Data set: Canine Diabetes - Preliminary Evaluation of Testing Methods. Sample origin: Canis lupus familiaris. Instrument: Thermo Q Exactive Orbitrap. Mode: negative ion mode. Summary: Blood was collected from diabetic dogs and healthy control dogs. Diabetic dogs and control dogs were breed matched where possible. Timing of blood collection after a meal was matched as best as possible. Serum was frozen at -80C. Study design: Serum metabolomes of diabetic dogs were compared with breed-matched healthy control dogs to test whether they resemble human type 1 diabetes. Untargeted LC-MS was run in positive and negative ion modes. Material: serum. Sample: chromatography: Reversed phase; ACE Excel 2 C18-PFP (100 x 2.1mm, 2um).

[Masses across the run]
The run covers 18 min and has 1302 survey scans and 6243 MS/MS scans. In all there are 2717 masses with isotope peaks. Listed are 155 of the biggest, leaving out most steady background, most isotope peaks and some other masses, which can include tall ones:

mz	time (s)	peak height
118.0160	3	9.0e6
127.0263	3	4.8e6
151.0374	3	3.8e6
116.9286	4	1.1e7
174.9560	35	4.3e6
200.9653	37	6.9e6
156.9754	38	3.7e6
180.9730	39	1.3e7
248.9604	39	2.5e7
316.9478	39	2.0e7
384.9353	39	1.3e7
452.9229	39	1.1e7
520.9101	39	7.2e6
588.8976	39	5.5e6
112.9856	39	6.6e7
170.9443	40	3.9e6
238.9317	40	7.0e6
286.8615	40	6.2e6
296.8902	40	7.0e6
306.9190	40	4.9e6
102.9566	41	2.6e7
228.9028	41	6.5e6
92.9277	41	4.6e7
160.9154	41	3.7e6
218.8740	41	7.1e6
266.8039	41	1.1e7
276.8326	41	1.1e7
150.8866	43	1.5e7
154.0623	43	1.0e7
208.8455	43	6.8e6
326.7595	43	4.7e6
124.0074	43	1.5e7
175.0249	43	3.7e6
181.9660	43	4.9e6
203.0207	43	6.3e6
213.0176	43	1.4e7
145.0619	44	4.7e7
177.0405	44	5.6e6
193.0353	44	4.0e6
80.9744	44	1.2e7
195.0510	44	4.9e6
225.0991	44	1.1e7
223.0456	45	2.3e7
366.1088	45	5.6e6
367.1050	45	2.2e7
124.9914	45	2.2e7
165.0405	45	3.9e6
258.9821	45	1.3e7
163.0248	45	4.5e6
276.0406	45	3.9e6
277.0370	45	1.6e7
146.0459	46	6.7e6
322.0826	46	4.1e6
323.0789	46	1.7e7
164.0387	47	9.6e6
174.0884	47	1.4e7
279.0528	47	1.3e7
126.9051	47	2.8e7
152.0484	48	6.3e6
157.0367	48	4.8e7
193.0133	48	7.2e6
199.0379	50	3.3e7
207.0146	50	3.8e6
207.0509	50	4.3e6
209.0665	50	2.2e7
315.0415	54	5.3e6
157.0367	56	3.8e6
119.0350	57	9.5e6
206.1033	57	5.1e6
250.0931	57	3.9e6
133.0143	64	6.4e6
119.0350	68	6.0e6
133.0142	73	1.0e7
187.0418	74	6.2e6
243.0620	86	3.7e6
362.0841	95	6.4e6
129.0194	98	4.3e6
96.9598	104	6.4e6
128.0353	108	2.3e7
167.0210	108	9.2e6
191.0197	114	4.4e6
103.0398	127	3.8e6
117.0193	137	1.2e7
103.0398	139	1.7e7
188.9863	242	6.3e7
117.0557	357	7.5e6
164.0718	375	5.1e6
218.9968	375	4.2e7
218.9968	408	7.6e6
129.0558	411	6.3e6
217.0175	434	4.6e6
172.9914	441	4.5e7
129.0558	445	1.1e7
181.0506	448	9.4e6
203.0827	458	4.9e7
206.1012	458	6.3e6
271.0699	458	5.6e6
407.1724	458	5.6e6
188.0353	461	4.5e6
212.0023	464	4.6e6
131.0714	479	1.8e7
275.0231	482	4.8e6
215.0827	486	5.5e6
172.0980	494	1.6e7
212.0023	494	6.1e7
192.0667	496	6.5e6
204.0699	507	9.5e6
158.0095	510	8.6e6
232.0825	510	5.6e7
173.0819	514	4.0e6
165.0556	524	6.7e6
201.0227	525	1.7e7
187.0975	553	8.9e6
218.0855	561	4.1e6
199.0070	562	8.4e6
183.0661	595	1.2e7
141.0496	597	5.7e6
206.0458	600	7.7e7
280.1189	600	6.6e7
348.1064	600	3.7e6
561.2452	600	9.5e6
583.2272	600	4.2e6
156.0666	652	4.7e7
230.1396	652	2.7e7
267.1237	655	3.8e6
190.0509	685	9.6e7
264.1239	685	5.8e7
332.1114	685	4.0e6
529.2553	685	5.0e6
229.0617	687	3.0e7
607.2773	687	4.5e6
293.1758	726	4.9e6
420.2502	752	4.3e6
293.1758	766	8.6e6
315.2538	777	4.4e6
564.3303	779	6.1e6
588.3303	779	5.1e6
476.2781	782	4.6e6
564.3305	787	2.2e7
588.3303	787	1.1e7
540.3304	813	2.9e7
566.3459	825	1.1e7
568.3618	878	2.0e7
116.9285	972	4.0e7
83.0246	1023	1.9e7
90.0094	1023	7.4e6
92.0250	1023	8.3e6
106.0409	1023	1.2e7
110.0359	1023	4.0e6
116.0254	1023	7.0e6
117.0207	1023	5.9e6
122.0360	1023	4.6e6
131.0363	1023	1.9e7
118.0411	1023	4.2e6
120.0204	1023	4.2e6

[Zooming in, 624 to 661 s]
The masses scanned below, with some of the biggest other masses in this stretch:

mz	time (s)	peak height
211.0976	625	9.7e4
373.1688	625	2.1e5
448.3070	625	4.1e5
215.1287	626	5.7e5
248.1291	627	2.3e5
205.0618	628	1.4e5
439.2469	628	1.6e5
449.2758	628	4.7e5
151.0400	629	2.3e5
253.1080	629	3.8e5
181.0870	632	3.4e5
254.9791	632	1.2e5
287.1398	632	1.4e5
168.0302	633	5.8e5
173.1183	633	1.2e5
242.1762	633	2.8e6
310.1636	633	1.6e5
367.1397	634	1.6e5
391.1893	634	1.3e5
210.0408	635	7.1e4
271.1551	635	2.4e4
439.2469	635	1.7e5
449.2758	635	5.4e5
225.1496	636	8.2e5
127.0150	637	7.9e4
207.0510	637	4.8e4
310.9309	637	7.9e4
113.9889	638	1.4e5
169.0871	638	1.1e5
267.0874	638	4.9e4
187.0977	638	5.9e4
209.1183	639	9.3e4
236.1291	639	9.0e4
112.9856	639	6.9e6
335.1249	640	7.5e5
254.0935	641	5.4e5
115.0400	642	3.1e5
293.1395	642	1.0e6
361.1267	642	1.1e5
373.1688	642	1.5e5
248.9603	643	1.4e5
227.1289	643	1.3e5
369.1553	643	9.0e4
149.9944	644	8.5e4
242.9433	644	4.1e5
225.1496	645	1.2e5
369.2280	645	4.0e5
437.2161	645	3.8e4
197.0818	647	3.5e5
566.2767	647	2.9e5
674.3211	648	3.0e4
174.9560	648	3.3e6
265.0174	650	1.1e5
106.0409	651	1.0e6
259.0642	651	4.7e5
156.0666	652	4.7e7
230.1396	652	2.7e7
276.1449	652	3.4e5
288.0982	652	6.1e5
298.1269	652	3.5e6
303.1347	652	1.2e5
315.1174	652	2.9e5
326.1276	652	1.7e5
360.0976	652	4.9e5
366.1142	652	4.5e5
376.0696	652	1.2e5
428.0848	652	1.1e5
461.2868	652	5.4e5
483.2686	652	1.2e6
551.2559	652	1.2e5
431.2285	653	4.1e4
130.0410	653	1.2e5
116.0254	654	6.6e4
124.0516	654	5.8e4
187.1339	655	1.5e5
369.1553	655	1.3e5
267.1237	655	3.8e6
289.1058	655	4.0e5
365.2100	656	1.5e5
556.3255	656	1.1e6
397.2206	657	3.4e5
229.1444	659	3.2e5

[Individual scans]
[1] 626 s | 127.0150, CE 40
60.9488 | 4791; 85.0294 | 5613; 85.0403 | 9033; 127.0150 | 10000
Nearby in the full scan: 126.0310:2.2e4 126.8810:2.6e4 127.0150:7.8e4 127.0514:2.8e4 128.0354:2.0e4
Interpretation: Ion formula probably C4H3N2O3-. This scan alone may not settle the call. The spectrum may be mixed.

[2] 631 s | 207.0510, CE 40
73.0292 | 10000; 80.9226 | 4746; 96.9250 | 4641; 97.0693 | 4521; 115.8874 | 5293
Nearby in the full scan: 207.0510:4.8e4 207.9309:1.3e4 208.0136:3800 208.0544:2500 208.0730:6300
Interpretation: The ion is C7H11O7-. Some main peaks are unassigned, so the spectrum may be mixed.

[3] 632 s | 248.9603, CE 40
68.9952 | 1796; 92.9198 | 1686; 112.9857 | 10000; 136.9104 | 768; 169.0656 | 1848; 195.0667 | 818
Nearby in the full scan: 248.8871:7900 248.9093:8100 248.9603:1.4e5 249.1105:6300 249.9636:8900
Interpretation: Likely inorganic or metal-containing ion.

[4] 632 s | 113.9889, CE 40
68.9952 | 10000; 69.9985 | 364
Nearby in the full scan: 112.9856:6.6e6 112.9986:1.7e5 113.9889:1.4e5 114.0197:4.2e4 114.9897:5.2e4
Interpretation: [M-H]- of C2HF3O2, probably Trifluoroacetic acid, O=C(O)C(F)(F)F. Class: Carboxylic acids and derivatives. What was isolated is the M+1 isotope of that ion.

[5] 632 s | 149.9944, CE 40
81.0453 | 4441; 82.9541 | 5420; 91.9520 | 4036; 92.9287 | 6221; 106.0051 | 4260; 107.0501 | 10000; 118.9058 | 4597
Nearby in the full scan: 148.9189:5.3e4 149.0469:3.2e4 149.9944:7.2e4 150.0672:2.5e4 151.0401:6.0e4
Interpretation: Likely inorganic or metal-containing ion. This scan alone may not settle the call.

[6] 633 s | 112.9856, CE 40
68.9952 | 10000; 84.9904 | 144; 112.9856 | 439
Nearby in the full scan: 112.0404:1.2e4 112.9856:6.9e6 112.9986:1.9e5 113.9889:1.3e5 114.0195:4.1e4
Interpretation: [M-H]- of C2HF3O2, probably Trifluoroacetic acid, O=C(O)C(F)(F)F. Class: Carboxylic acids and derivatives.
Annotated peaks: m/z 112.9856 C2F3O2- precursor; m/z 68.9952 CF3- (CO2 lost)
Structure candidates for C2HF3O2 [M-H]-, most likely first: Trifluoroacetic acid, O=C(O)C(F)(F)F: 81%; something else: 19%

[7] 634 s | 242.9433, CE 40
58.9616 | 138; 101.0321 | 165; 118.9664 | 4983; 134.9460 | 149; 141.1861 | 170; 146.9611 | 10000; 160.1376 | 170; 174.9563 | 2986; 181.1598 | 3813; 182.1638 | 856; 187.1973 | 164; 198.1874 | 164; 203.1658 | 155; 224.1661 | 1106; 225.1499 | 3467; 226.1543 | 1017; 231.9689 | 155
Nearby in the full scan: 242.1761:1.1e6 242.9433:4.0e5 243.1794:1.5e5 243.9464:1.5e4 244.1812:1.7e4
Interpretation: Likely inorganic or metal-containing ion. This scan alone may not settle the call. The spectrum may be mixed.

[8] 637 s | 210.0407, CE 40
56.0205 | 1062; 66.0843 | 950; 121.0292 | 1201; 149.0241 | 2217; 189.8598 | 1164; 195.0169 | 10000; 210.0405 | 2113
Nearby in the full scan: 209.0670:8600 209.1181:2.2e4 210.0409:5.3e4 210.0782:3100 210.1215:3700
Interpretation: Likely formula C9H9NO5 ([M-H]-, ion C9H8NO5-).
Annotated peaks: m/z 210.0405 C9H8NO5- precursor; m/z 195.0169 C8H5NO5-•; m/z 149.0241 C8H5O3- (CH3NO2 lost); m/z 121.0292 C7H5O2- (C2H3NO3 lost)

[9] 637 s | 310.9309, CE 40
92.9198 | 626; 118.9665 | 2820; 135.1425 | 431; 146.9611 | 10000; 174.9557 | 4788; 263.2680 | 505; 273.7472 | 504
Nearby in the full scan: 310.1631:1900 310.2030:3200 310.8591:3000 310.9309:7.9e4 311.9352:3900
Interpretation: Likely inorganic or metal-containing ion. This scan alone may not settle the call.

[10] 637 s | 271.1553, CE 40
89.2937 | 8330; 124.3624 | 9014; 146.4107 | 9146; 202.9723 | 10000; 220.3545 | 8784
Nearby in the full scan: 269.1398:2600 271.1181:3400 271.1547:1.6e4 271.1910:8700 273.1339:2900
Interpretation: Ion formula probably C14H23O5-. Another ion of the same compound would help confirm this. Some main peaks are unassigned, so the spectrum may be mixed.

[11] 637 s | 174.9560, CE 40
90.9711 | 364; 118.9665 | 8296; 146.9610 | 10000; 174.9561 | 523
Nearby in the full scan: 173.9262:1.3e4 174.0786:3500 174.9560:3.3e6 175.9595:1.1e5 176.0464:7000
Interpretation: Reads as calcium adduct ion (CaC3H3O6-).

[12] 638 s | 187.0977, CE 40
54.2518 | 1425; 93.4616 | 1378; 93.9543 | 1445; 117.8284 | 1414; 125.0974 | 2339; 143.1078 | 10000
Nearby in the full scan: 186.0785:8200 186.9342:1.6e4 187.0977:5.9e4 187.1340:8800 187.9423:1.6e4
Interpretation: The ion is C9H15O4-.
Annotated peaks: m/z 143.1078 C8H15O2- (CO2 lost); m/z 125.0974 C8H13O- (CH2O3 lost)

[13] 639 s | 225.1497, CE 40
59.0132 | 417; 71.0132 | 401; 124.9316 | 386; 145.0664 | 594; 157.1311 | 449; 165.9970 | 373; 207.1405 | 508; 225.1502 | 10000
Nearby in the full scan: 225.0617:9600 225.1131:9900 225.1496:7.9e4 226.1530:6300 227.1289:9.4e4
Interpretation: Ion formula probably C13H21O3-.

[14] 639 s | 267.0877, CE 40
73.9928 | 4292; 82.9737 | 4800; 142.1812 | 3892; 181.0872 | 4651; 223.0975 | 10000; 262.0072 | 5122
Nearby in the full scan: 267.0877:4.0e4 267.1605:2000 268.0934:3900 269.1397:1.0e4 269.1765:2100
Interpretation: Ion formula probably C13H15O6-. This scan alone may not settle the call. Some main peaks are unassigned, so the spectrum may be mixed.

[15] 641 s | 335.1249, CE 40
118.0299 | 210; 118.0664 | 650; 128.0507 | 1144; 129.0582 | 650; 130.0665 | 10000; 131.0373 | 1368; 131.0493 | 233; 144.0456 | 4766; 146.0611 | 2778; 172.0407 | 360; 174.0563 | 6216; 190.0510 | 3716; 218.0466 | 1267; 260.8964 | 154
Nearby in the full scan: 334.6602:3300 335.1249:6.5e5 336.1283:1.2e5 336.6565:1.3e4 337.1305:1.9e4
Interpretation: Likely formula C16H20N2O6 ([M-H]-, ion C16H19N2O6-).
Annotated peaks: m/z 218.0466 C11H8NO4-; m/z 190.0510 C10H8NO3-; m/z 174.0563 C10H8NO2-; m/z 146.0611 C9H8NO-; m/z 144.0456 C9H6NO-; m/z 131.0373 C8H5NO-•; m/z 130.0665 C9H8N-; m/z 128.0507 C9H6N-; m/z 118.0664 C8H8N-
Structure candidates for C16H20N2O6 [M-H]-, most likely first: CC(C)(C)OC(=O)NC(CC(=O)c1ccccc1NC=O)C(=O)O: 11%; something else: 89%

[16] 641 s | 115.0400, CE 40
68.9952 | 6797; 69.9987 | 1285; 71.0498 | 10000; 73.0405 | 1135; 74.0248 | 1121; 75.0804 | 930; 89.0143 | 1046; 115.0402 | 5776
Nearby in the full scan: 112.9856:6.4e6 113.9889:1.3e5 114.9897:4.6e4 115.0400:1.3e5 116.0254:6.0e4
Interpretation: Likely formula C5H8O3 ([M-H]-, ion C5H7O3-).

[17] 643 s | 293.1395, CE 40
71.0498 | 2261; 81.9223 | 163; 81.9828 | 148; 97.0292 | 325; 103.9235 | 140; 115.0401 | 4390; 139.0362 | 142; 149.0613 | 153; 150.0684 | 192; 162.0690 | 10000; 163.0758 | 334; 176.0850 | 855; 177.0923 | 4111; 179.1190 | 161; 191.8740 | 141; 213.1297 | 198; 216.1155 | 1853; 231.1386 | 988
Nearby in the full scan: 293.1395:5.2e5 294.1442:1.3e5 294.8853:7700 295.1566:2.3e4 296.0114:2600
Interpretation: The ion is C16H21O5-.
Annotated peaks: m/z 231.1386 C15H19O2- (CH2O3 lost); m/z 216.1155 C14H16O2-•; m/z 177.0923 C11H13O2-; m/z 162.0690 C10H10O2-•; m/z 115.0401 C5H7O3-; m/z 71.0498 C4H7O-

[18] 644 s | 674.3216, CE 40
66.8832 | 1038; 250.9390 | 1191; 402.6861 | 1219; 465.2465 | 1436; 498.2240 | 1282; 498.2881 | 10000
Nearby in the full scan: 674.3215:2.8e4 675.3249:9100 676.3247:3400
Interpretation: Ion formula probably C32H52NO12S-.
Annotated peaks: m/z 465.2465 C29H37O3S-
Structure candidates for C32H53NO12S [M-H]-, most likely first: CC(CCC(=O)NCCS(=O)(=O)O)C1CCC2C3CCC4CC(OC5OC(C(=O)O)C(O)C(O)C5O)CCC4(C)C3CC(O)C12C: 34%; something else: 66%

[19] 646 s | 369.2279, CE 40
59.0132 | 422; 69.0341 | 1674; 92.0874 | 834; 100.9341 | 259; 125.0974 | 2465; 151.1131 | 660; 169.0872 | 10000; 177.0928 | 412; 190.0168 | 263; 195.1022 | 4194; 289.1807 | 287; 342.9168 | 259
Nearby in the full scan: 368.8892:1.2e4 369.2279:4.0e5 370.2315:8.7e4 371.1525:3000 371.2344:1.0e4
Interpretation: [M-H]-, C20H34O6, CCCCCC(O)C=CC1OC(O)CC(O)C1CC=CCCCC(=O)O, TXB2 [level 2].
Annotated peaks: m/z 289.1807 C18H25O3-; m/z 195.1022 C11H15O3-; m/z 177.0928 C11H13O2-; m/z 169.0872 C9H13O3-; m/z 151.1131 C10H15O-; m/z 125.0974 C8H13O- (*C=CC(O)CCCCC); m/z 69.0341 C4H5O-; m/z 59.0132 C2H3O2- acetate or sugar cross-ring ion

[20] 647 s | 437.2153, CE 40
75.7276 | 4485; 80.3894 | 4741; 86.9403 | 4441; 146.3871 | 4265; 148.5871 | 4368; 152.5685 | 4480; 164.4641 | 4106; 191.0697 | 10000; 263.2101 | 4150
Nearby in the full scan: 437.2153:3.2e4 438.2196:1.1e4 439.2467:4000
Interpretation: Appears at about the same time as scan 19, and together they fit one molecule, C20H34O6, as [M-H]- there and [M-H+HCOONa]- here. The ion is then C21H34NaO8-.

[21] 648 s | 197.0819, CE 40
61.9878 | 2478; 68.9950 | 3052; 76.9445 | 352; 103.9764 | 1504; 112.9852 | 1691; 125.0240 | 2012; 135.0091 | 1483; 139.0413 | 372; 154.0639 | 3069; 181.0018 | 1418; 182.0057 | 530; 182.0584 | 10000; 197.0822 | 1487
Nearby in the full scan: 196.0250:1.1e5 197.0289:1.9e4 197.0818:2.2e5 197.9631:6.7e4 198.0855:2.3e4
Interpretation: The ion is C10H13O4-.
Annotated peaks: m/z 197.0822 C10H13O4- precursor; m/z 182.0584 C9H10O4-•; m/z 154.0639 C8H10O3-•; m/z 125.0240 C6H5O3- (C4H8O lost)

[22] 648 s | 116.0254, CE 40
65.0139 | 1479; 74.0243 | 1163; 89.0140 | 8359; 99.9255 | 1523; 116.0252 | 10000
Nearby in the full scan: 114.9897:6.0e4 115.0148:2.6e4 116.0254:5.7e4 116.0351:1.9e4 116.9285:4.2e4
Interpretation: Likely formula C6H3N3 ([M-H]-, ion C6H2N3-).
Structure candidates for C6H3N3 [M-H]-, most likely first: prop-1-ene-1,1,3-tricarbonitrile, N#CCC=C(C#N)C#N: 11%; 1H-pyrrole-3,4-dicarbonitrile, N#Cc1c[nH]cc1C#N: 4%; 1H-pyrrole-2,3-dicarbonitrile, N#Cc1cc[nH]c1C#N: 3%; something else: 82%

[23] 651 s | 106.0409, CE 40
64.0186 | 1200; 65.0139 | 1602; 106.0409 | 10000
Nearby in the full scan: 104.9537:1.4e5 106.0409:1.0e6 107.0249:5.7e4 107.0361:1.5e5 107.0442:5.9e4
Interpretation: Likely formula C5H5N3 ([M-H]-, ion C5H4N3-).
Annotated peaks: m/z 106.0409 C5H4N3- precursor; m/z 65.0139 C3HN2- (C2H3N lost); m/z 64.0186 C4H2N- (CH2N2 lost)
Structure candidates for C5H5N3 [M-H]-, most likely first: 2-(1-aminoethylidene)propanedinitrile, CC(N)=C(C#N)C#N: 6%; CC(CC#N)=NC#N (in silico): 5%; something else: 89%

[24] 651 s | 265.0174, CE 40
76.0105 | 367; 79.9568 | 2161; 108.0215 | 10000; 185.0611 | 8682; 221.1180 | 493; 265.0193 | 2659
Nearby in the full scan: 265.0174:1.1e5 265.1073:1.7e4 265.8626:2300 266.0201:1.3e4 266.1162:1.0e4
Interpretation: Likely formula C12H10O5S ([M-H]-, ion C12H9O5S-).
Annotated peaks: m/z 265.0193 C12H9O5S- precursor; m/z 185.0611 C12H9O2- (SO3 lost); m/z 108.0215 C6H4O2-•

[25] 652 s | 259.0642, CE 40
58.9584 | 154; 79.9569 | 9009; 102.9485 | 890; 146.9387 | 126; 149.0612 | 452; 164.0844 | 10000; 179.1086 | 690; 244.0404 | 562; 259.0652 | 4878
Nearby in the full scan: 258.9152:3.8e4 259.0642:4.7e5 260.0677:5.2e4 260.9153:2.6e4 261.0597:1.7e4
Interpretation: Likely formula C11H16O5S ([M-H]-, ion C11H15O5S-).
Annotated peaks: m/z 259.0652 C11H15O5S- precursor; m/z 179.1086 C11H15O2- (SO3 lost); m/z 164.0844 C10H12O2-•; m/z 149.0612 C9H9O2-
Structure candidates for C11H16O5S [M-H]-, most likely first: (2-tert-butyl-4-methoxyphenyl) hydrogen sulfate, COc1ccc(OS(=O)(=O)O)c(C(C)(C)C)c1: 6%; COc1cc(C)c(OS(=O)(=O)O)cc1C(C)C (in silico): 4%; something else: 90%

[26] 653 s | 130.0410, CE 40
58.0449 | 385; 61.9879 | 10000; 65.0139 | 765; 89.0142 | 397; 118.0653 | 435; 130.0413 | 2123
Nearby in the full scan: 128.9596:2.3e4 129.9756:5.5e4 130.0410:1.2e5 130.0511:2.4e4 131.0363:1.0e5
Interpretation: Ion formula probably C7H4N3-. Some main peaks are unassigned, so the spectrum may be mixed.

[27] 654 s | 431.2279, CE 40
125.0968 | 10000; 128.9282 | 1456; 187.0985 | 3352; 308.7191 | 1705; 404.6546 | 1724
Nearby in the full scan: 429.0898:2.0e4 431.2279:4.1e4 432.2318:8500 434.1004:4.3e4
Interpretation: Ion formula probably C21H35O9-. This scan alone may not settle the call.
Annotated peaks: m/z 187.0985 C9H15O4-; m/z 125.0968 C8H13O-

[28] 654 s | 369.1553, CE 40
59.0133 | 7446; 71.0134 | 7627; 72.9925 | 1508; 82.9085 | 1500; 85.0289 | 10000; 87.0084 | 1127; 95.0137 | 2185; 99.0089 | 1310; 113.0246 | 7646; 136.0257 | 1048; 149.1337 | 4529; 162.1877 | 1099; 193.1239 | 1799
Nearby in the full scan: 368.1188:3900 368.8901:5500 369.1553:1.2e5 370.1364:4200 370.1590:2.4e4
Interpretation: Likely formula C18H26O8 ([M-H]-, ion C18H25O8-).
Annotated peaks: m/z 193.1239 C12H17O2-; m/z 149.1337 C11H17-; m/z 113.0246 C5H5O3-; m/z 99.0089 C4H3O3-; m/z 95.0137 C5H3O2-; m/z 87.0084 C3H3O3-; m/z 85.0289 C4H5O2-; m/z 72.9925 C2HO3-; m/z 71.0134 C3H3O2-; m/z 59.0133 C2H3O2-

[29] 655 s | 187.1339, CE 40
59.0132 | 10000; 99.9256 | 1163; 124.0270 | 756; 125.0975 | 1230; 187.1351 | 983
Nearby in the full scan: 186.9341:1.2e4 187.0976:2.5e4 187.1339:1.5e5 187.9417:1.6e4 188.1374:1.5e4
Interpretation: The ion is C10H19O3-.
Annotated peaks: m/z 187.1351 C10H19O3- precursor; m/z 125.0975 C8H13O- (C2H6O2 lost); m/z 59.0132 C2H3O2-

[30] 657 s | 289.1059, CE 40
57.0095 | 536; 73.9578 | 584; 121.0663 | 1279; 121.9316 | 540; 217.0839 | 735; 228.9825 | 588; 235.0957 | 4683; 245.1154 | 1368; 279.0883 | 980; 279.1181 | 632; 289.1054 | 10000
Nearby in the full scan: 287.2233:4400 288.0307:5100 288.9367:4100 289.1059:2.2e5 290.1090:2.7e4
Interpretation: Ion formula probably C14H18NaO5-. Another ion of the same compound would help confirm this.
Annotated peaks: m/z 289.1054 C14H18NaO5- precursor; m/z 245.1154 C13H18NaO3- (CO2 lost); m/z 235.0957 C11H16NaO4- (C3H2O lost); m/z 217.0839 C11H14NaO3- (C3H4O2 lost); m/z 121.0663 C8H9O-

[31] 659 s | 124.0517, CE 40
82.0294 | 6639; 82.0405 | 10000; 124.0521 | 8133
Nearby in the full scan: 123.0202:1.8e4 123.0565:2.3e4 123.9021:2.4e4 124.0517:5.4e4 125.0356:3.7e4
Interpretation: Likely formula C5H7N3O ([M-H]-, ion C5H6N3O-).
Annotated peaks: m/z 124.0521 C5H6N3O- precursor; m/z 82.0405 C3H4N3- (C2H2O lost); m/z 82.0294 C4H4NO- (CH2N2 lost)

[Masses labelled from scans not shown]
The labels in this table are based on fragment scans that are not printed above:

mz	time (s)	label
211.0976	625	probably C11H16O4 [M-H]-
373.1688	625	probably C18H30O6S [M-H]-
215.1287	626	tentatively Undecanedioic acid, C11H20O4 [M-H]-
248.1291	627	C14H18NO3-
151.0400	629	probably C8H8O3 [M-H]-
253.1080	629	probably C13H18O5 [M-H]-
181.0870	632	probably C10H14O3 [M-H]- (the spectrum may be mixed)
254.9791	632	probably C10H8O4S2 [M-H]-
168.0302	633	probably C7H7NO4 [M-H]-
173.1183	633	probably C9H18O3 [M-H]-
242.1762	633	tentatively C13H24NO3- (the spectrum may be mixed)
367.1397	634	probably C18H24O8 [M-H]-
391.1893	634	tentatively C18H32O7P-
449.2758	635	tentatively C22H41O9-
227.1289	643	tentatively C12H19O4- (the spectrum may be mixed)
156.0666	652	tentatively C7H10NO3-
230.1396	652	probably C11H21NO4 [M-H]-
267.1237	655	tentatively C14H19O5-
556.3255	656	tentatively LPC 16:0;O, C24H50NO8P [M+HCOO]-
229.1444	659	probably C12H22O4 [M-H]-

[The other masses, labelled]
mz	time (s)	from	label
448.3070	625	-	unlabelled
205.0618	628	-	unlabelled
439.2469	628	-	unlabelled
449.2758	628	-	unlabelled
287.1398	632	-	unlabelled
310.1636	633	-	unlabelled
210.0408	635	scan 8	probably C9H9NO5 [M-H]-
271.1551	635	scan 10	tentatively C14H23O5- (the spectrum may be mixed)
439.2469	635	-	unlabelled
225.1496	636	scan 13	tentatively C13H21O3-
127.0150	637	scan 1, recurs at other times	tentatively C4H3N2O3- (the spectrum may be mixed) (perhaps background, or a peak's tail)
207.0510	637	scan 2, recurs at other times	probably C7H11O7- (the spectrum may be mixed) (perhaps background, or a peak's tail)
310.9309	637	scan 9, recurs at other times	probably an inorganic or metal-containing ion (perhaps background, or a peak's tail)
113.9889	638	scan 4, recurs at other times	perhaps an isotope peak of C2F3O2- (perhaps background, or a peak's tail)
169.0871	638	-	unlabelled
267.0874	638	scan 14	tentatively C13H15O6- (the spectrum may be mixed)
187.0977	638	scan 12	C9H15O4-
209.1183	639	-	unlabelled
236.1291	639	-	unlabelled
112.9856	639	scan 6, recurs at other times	likely Trifluoroacetic acid, C2HF3O2 [M-H]-, usually a lab contaminant (perhaps background, or a peak's tail)
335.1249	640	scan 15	probably C16H20N2O6 [M-H]-
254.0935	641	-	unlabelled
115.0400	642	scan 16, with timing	C5H7O3-, probably an in-source fragment of the molecule that gives 293.1395 (C16H21O5-)
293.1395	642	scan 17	C16H21O5-
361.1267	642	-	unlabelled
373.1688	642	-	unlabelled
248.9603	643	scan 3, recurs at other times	probably an inorganic or metal-containing ion (perhaps background, or a peak's tail)
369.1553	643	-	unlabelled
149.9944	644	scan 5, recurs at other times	probably an inorganic or metal-containing ion (perhaps background, or a peak's tail)
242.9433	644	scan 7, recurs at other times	probably an inorganic or metal-containing ion (perhaps background, or a peak's tail)
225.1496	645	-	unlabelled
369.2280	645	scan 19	putatively TXB2, C20H34O6 [M-H]-
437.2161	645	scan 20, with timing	probably [M-H+HCOONa]- of the molecule that gives 369.2280 (putatively TXB2)
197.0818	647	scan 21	C10H13O4-
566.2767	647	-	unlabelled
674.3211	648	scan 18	tentatively C32H52NO12S-
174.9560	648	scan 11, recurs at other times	probably a calcium adduct ion (perhaps background, or a peak's tail)
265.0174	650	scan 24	probably C12H10O5S [M-H]-
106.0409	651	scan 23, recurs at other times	probably C5H5N3 [M-H]- (perhaps background, or a peak's tail)
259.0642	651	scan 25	probably C11H16O5S [M-H]-
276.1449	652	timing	probably [M+HCOO]- of the molecule that gives 230.1396 (C11H21NO4)
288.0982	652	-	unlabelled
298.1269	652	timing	probably [M-H+HCOONa]- of the molecule that gives 230.1396 (C11H21NO4)
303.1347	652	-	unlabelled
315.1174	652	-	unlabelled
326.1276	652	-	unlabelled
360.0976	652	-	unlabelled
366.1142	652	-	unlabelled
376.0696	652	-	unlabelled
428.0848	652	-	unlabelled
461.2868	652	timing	probably [2M-H]- of the molecule that gives 230.1396 (C11H21NO4)
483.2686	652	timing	probably [2M+Na-2H]- of the molecule that gives 230.1396 (C11H21NO4)
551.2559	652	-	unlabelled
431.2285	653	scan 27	tentatively C21H35O9-
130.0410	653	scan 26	tentatively C7H4N3- (the spectrum may be mixed)
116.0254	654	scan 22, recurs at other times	probably C6H3N3 [M-H]- (perhaps background, or a peak's tail)
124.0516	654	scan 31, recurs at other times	probably C5H7N3O [M-H]- (perhaps background, or a peak's tail)
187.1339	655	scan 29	C10H19O3-
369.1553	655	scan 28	probably C18H26O8 [M-H]-
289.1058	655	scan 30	tentatively C14H18NaO5-
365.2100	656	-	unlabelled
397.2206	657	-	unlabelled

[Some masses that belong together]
- At 645 s, 2 masses probably come from one molecule, putatively TXB2 (C20H34O6): 369.2280 [M-H]- and 437.2161 [M-H+HCOONa]-.
- At 652 s, 5 masses probably come from one molecule, C11H21NO4: 230.1396 [M-H]-, 276.1449 [M+HCOO]-, 298.1269 [M-H+HCOONa]-, 461.2868 [2M-H]- and 483.2686 [2M+Na-2H]-.